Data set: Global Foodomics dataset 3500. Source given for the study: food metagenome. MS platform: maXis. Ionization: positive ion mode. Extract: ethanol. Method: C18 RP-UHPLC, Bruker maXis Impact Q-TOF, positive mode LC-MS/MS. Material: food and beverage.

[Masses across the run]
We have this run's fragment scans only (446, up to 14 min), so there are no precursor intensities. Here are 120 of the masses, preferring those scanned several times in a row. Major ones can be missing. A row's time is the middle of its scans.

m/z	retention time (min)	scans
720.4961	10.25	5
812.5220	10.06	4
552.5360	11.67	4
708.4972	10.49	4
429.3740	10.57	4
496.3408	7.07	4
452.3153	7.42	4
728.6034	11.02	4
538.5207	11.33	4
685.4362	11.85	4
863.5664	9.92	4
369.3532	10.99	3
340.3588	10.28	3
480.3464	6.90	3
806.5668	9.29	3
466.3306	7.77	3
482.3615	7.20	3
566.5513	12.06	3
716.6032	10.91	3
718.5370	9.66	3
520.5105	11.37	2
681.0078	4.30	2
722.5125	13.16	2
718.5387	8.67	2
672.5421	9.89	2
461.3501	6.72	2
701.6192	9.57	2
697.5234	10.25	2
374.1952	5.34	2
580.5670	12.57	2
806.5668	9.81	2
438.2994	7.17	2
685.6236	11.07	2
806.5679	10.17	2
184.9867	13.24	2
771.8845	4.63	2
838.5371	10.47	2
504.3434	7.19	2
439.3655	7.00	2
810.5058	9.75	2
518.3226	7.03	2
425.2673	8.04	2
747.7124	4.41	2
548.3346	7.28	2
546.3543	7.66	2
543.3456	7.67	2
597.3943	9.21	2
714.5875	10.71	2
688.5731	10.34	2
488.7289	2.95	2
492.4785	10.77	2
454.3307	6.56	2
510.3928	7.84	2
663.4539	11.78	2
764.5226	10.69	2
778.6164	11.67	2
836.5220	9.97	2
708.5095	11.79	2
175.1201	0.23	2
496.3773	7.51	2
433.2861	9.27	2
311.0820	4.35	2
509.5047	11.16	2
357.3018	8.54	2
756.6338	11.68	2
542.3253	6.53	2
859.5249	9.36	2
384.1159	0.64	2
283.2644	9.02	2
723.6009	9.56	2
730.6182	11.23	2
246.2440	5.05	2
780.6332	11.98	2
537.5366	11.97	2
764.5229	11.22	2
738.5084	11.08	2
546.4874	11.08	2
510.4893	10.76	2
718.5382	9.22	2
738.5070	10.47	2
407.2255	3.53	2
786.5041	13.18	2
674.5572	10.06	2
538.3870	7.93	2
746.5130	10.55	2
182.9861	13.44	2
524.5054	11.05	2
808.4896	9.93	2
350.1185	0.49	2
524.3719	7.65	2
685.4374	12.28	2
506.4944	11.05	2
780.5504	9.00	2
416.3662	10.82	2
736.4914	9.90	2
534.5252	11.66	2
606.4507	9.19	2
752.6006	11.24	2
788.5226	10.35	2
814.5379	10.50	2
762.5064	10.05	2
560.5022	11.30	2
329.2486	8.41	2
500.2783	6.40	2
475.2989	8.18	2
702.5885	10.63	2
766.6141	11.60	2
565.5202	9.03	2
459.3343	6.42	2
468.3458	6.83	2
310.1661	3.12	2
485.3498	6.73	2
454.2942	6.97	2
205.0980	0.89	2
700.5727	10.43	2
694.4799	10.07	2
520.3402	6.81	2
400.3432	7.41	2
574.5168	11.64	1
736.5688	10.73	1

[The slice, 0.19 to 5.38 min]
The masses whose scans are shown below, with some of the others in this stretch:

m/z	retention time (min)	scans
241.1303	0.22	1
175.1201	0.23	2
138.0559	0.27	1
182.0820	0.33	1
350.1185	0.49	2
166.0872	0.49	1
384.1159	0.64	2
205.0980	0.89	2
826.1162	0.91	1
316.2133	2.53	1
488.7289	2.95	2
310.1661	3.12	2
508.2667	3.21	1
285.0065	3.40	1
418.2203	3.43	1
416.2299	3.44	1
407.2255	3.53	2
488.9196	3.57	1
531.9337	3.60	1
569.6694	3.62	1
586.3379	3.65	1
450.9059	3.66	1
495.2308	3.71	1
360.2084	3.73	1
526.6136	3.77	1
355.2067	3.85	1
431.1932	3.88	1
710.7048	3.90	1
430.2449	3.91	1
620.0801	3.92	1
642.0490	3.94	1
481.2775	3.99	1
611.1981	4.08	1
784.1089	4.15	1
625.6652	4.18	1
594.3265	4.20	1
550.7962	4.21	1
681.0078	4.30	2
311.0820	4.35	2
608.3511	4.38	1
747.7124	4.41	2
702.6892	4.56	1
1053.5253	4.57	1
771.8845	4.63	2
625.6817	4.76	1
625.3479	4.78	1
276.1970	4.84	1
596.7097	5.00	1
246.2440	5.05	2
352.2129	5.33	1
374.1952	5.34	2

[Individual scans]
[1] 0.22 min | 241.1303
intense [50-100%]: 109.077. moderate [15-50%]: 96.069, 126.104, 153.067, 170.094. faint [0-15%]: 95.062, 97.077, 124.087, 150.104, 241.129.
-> Level 2: Anserine | C10H16N4O3 | [M+H]+ | OC(CCN)=NC(Cc1cncn1C)C(=O)O.
Fragment ions:
- 241.129 = C10H17N4O3+ (precursor)
- 170.094 = C7H12N3O2+ (C3H5NO lost)
- 153.067 = C7H9N2O2+ (*C(Cc1cncn1C)C(=O)O)
- 150.104 = C8H12N3+ (C2H5NO3 lost)
- 126.104 = C6H12N3+ (C4H5NO3 lost)
- 124.087 = C6H10N3+ (C4H7NO3 lost)
- 109.077 = C6H9N2+ (C4H8N2O3 lost)
- 97.077 = C5H9N2+ (*Cc1cncn1C)
- 95.062 = C5H7N2+ (*Cc1cncn1C)

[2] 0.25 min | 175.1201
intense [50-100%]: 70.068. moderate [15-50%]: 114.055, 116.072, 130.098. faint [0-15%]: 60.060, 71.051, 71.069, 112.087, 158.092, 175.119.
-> [M+H]+ of C6H14N4O2, probably Arginine, NC(N)=NCCCC(N)C(=O)O. Much of the strong signal is not assigned to this ion.

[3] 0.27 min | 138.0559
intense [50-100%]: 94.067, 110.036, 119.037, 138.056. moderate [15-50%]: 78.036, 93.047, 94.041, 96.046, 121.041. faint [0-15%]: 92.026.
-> Composition C7H8NO2+; not identified further. A better scan would help confirm this. Confidence 0.98.
Fragment ions:
- 138.056 = C7H8NO2+ (precursor)
- 119.037 = C7H5NO+•
- 110.036 = C6H6O2+•
- 94.067 = C6H8N+ (CO2 lost)
- 92.026 = C6H4O+•

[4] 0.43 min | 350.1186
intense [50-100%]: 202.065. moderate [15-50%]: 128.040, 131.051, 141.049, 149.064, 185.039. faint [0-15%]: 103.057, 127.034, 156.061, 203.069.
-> Ion formula probably C16H20N3O4S+. Confidence 0.56.
Fragment ions:
- 202.065 = C12H10O3+•
- 156.061 = C6H10N3S+ (C10H10O4 lost)
- 149.064 = C6H13O2S+
- 141.049 = C6H9N2S+
- 131.051 = C9H7O+
- 127.034 = C5H7N2S+

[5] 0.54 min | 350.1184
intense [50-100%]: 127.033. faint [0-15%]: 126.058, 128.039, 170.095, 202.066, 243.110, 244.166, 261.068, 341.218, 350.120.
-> Ion formula probably C16H20N3O4S+. Confidence 0.52.
Fragment ions:
- 350.120 = C16H20N3O4S+ (precursor)
- 127.033 = C5H7N2S+

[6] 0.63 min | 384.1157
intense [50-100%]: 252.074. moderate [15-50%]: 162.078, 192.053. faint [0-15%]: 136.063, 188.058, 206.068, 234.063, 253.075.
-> [M+H]+ of S-N6-succinyladenosine (C14H17N5O8); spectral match. O=C(O)CC(Nc1ncnc2c1ncn2C1OC(CO)C(O)C1O)C(=O)O.
Fragment ions:
- 192.053 = C7H6N5O2+ (C7H12O6 lost)
- 162.078 = C7H8N5+
- 136.063 = C5H6N5+ protonated adenine

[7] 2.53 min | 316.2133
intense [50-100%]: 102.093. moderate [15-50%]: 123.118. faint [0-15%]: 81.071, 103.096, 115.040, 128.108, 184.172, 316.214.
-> C16H30NO5+; most likely C16H29NO5 as [M+H]+. No structure assigned. Confidence 0.91. Class: Fatty Acyls.
Fragment ions:
- 316.214 = C16H30NO5+ (precursor)
- 184.172 = C11H22NO+ (C5H8O4 lost)
- 128.108 = C7H14NO+ (C9H16O4 lost)
- 123.118 = C9H15+ (C7H15NO5 lost)
- 115.040 = C5H7O3+
- 102.093 = C5H12NO+
- 81.071 = C6H9+
Candidates for C16H29NO5 [M+H]+, with the chance of each:
- COC(=O)CCC(=O)OCCN1C(C)(C)CC(O)CC1(C)C, p=0.11
- CC1(C)CC(OC(=O)CCCC(=O)O)CC(C)(C)N1CCO (in silico), p=0.03
- COC(=O)CCC(=O)OC1CC(C)(C)N(CCO)C(C)(C)C1 (in silico), p=0.03
- other, p=0.83

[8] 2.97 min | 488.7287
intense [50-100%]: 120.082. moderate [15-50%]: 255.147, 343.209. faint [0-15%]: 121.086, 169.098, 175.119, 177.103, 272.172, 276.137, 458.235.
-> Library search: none. No confident formula. By mass alone: 120.082 C8H10N+.

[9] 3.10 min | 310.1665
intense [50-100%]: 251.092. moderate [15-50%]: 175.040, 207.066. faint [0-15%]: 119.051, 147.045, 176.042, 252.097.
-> [M]+, C16H24NO5, COc1cc(C=CC(=O)OCC[N+](C)(C)C)cc(OC)c1O, Sinapine [level 2].
Fragment ions:
- 251.092 = C13H15O5+ (*CCOC(=O)C=Cc1cc(OC)c(O)c(OC)c1)
- 207.066 = C11H11O4+ (*C(=O)C=Cc1cc(OC)c(O)c(OC)c1)
- 147.045 = C9H7O2+ coumaroyl acylium
- 119.051 = C8H7O+ (C8H17NO4 lost)

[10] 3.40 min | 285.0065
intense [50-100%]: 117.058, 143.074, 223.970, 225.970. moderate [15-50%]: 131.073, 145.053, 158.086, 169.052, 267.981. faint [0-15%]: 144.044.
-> Likely metal adduct ion. Confidence 0.60.

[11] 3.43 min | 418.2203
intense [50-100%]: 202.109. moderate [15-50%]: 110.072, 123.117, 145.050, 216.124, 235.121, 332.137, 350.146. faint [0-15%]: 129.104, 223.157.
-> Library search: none. No confident formula. By mass alone: 129.104 C6H13N2O+.

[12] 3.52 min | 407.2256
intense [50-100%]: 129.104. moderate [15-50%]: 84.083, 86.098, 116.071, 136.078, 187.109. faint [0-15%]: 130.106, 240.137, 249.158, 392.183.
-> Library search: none. No confident formula. By mass alone: 129.104 C6H13N2O+, 116.071 C5H10NO2+.

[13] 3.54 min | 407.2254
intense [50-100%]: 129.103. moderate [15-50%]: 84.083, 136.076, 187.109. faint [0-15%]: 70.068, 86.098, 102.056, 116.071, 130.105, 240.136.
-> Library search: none. No confident formula. By mass alone: 116.071 C5H10NO2+, 102.056 C4H8NO2+, 86.098 C5H12N+.

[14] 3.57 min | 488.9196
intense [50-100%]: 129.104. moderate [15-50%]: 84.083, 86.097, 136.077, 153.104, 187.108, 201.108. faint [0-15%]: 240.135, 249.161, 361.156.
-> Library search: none. No confident formula. By mass alone: 153.104 C8H13N2O+, 129.104 C6H13N2O+, 86.097 C5H12N+.

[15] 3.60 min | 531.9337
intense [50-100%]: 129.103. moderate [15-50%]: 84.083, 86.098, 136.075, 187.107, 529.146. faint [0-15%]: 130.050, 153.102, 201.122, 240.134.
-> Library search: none. No confident formula. By mass alone: 130.050 C5H8NO3+, 129.103 C6H13N2O+.

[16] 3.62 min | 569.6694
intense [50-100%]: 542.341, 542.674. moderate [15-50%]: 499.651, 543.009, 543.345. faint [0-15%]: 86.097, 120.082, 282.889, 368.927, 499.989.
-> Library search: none. No confident formula. By mass alone: 120.082 C8H10N+, 86.097 C5H12N+.

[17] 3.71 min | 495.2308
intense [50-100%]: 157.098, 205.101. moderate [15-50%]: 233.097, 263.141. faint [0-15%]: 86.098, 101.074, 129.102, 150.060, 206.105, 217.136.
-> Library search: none. No confident formula. By mass alone: 157.098 C7H13N2O2+, 86.098 C5H12N+.

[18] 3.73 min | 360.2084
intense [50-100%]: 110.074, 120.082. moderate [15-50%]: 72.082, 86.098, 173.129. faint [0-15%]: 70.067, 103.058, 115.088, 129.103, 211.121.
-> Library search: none. No confident formula. By mass alone: 120.082 C8H10N+, 115.088 C5H11N2O+, 72.082 C4H10N+.

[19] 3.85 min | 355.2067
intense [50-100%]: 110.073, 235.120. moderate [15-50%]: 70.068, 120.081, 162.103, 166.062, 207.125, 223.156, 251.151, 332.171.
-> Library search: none. No confident formula. By mass alone: 120.081 C8H10N+.

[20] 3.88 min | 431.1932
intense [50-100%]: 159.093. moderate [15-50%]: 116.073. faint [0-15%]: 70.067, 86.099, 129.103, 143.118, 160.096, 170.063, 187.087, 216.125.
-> Ion formula probably C20H31O10+. Another ion of the same compound would help confirm this. Much of the strong signal is not assigned to this ion.

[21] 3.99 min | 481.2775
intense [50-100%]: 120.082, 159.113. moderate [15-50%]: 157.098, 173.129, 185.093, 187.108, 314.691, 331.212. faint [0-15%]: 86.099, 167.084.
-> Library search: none. No confident formula. By mass alone: 120.082 C8H10N+.

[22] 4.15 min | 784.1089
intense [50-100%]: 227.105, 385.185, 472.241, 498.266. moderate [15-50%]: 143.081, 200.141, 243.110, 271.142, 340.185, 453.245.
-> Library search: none. No confident formula.

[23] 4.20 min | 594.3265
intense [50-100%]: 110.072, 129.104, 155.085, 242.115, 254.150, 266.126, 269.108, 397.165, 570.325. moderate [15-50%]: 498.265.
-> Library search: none. No confident formula. By mass alone: 129.104 C6H13N2O+.

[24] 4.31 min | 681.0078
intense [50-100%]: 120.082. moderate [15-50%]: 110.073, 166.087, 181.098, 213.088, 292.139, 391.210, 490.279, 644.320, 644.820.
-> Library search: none. No confident formula. By mass alone: 120.082 C8H10N+.

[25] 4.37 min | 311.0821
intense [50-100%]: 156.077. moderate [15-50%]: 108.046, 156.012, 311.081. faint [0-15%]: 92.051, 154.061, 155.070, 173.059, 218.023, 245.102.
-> [M+H]+ of C12H14N4O4S, probably Sulfadimethoxine, COc1cc(NS(=O)(=O)c2ccc(N)cc2)nc(OC)n1. Confidence 0.78.
Fragment ions:
- 311.081 = C12H15N4O4S+ (precursor)
- 156.077 = C6H10N3O2+ (*Nc1cc(OC)nc(OC)n1)
- 156.012 = C6H6NO2S+ (*S(=O)(=O)c1ccc(N)cc1)
- 108.046 = C6H6NO+
- 92.051 = C6H6N+ (*c1ccc(N)cc1)
Candidates for C12H14N4O4S [M+H]+, with the chance of each:
- Sulfadimethoxine, COc1cc(NS(=O)(=O)c2ccc(N)cc2)nc(OC)n1, p=0.78
- sulphamoprine, COc1cc(OC)nc(NS(=O)(=O)c2ccc(N)cc2)n1, p=0.09
- Sulfadoxine, COc1ncnc(NS(=O)(=O)c2ccc(N)cc2)c1OC, p=0.05
- other, p=0.08

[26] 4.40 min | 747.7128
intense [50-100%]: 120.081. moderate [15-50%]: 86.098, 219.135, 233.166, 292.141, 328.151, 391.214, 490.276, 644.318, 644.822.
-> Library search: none. No confident formula. By mass alone: 120.081 C8H10N+.

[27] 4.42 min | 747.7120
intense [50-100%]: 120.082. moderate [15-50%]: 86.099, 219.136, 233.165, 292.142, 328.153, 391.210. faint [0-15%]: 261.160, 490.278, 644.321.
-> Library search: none. No confident formula. By mass alone: 120.082 C8H10N+.

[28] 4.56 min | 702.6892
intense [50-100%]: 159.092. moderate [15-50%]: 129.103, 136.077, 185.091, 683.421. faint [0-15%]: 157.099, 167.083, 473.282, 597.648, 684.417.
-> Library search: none. No confident formula. By mass alone: 159.092 C10H11N2+, 136.077 C8H10NO+.

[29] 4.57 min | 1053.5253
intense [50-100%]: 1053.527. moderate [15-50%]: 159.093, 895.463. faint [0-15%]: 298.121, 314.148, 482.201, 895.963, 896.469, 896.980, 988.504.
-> Composition C51H82NaO21+; not identified further. Another ion of the same compound would help confirm this. Confidence 0.97.

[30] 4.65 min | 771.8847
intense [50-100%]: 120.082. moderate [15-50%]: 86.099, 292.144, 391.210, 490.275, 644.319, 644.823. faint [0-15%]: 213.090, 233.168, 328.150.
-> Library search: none. No confident formula. By mass alone: 120.082 C8H10N+.

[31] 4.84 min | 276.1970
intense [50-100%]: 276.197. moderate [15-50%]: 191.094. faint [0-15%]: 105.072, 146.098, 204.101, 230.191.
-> C17H26NO2+; most likely C17H25NO2 as [M+H]+. No structure assigned.

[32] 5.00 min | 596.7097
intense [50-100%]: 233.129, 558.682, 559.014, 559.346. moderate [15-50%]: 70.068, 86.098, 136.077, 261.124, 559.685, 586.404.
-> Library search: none. No confident formula. By mass alone: 136.077 C8H10NO+, 86.098 C5H12N+.

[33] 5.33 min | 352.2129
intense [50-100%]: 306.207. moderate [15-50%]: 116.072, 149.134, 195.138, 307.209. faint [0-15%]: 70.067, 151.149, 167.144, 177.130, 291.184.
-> C19H30NO5+; most likely C19H29NO5 as [M+H]+. No structure assigned. Confidence 0.88.
Fragment ions:
- 306.207 = C18H28NO3+ (CH2O2 lost)
- 195.138 = C12H19O2+ (C7H11NO3 lost)
- 167.144 = C11H19O+ (C8H11NO4 lost)
- 151.149 = C11H19+
- 149.134 = C11H17+
- 116.072 = C5H10NO2+

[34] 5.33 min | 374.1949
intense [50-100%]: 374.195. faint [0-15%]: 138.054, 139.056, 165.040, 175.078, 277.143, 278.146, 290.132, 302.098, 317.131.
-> Appears at about the same time as scan 33, and together they fit one molecule, C19H29NO5, as [M+H]+ there and [M+Na]+ here. The ion is then C19H29NNaO5+.
Fragment ions:
- 374.195 = C19H29NNaO5+ (precursor)
- 277.143 = C14H22NaO4+ (C5H7NO lost)
- 138.054 = C5H9NNaO2+

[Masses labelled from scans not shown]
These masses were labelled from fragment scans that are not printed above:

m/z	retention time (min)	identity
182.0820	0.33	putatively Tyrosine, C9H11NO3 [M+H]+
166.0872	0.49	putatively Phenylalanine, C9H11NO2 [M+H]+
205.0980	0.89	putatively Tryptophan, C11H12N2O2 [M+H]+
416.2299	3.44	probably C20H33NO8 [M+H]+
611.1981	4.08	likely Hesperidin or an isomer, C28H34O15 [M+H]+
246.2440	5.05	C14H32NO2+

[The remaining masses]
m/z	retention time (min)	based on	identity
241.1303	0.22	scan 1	putatively Anserine, C10H16N4O3 [M+H]+
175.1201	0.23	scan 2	likely Arginine, C6H14N4O2 [M+H]+ (the spectrum may be mixed)
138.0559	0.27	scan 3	probably C7H8NO2+
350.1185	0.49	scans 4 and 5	tentatively C16H20N3O4S+
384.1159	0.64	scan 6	putatively S-N6-succinyladenosine, C14H17N5O8 [M+H]+
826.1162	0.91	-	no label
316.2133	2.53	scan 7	probably C16H29NO5 [M+H]+
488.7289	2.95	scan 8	no label
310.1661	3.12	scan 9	putatively Sinapine, C16H24NO5 [M]+
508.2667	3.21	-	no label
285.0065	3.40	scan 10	probably a metal adduct ion
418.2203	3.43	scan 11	no label
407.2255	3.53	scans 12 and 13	no label
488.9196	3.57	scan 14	no label
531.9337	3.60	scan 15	no label
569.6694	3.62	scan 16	no label
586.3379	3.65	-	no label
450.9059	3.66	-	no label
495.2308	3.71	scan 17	no label
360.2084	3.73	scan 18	no label
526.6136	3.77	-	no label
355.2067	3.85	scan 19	no label
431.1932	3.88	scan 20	tentatively C20H31O10+ (the spectrum may be mixed)
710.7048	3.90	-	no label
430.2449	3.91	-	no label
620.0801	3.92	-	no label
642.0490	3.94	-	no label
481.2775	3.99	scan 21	no label
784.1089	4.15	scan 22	no label
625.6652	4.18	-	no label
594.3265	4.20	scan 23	no label
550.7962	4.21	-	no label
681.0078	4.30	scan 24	no label
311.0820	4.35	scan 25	likely Sulfadimethoxine, C12H14N4O4S [M+H]+, often an added standard
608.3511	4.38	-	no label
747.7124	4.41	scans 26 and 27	no label
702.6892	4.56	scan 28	no label
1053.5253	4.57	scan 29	probably C51H82NaO21+
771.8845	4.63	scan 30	no label
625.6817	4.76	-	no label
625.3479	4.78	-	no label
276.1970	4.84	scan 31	probably C17H25NO2 [M+H]+
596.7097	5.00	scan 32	no label
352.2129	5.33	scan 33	probably C19H29NO5 [M+H]+
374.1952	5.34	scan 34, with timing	probably [M+Na]+ of the molecule that gives 352.2129 (C19H29NO5)

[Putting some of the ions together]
- At 5.33 min, 2 masses probably come from one molecule, C19H29NO5: 352.2129 [M+H]+ and 374.1952 [M+Na]+.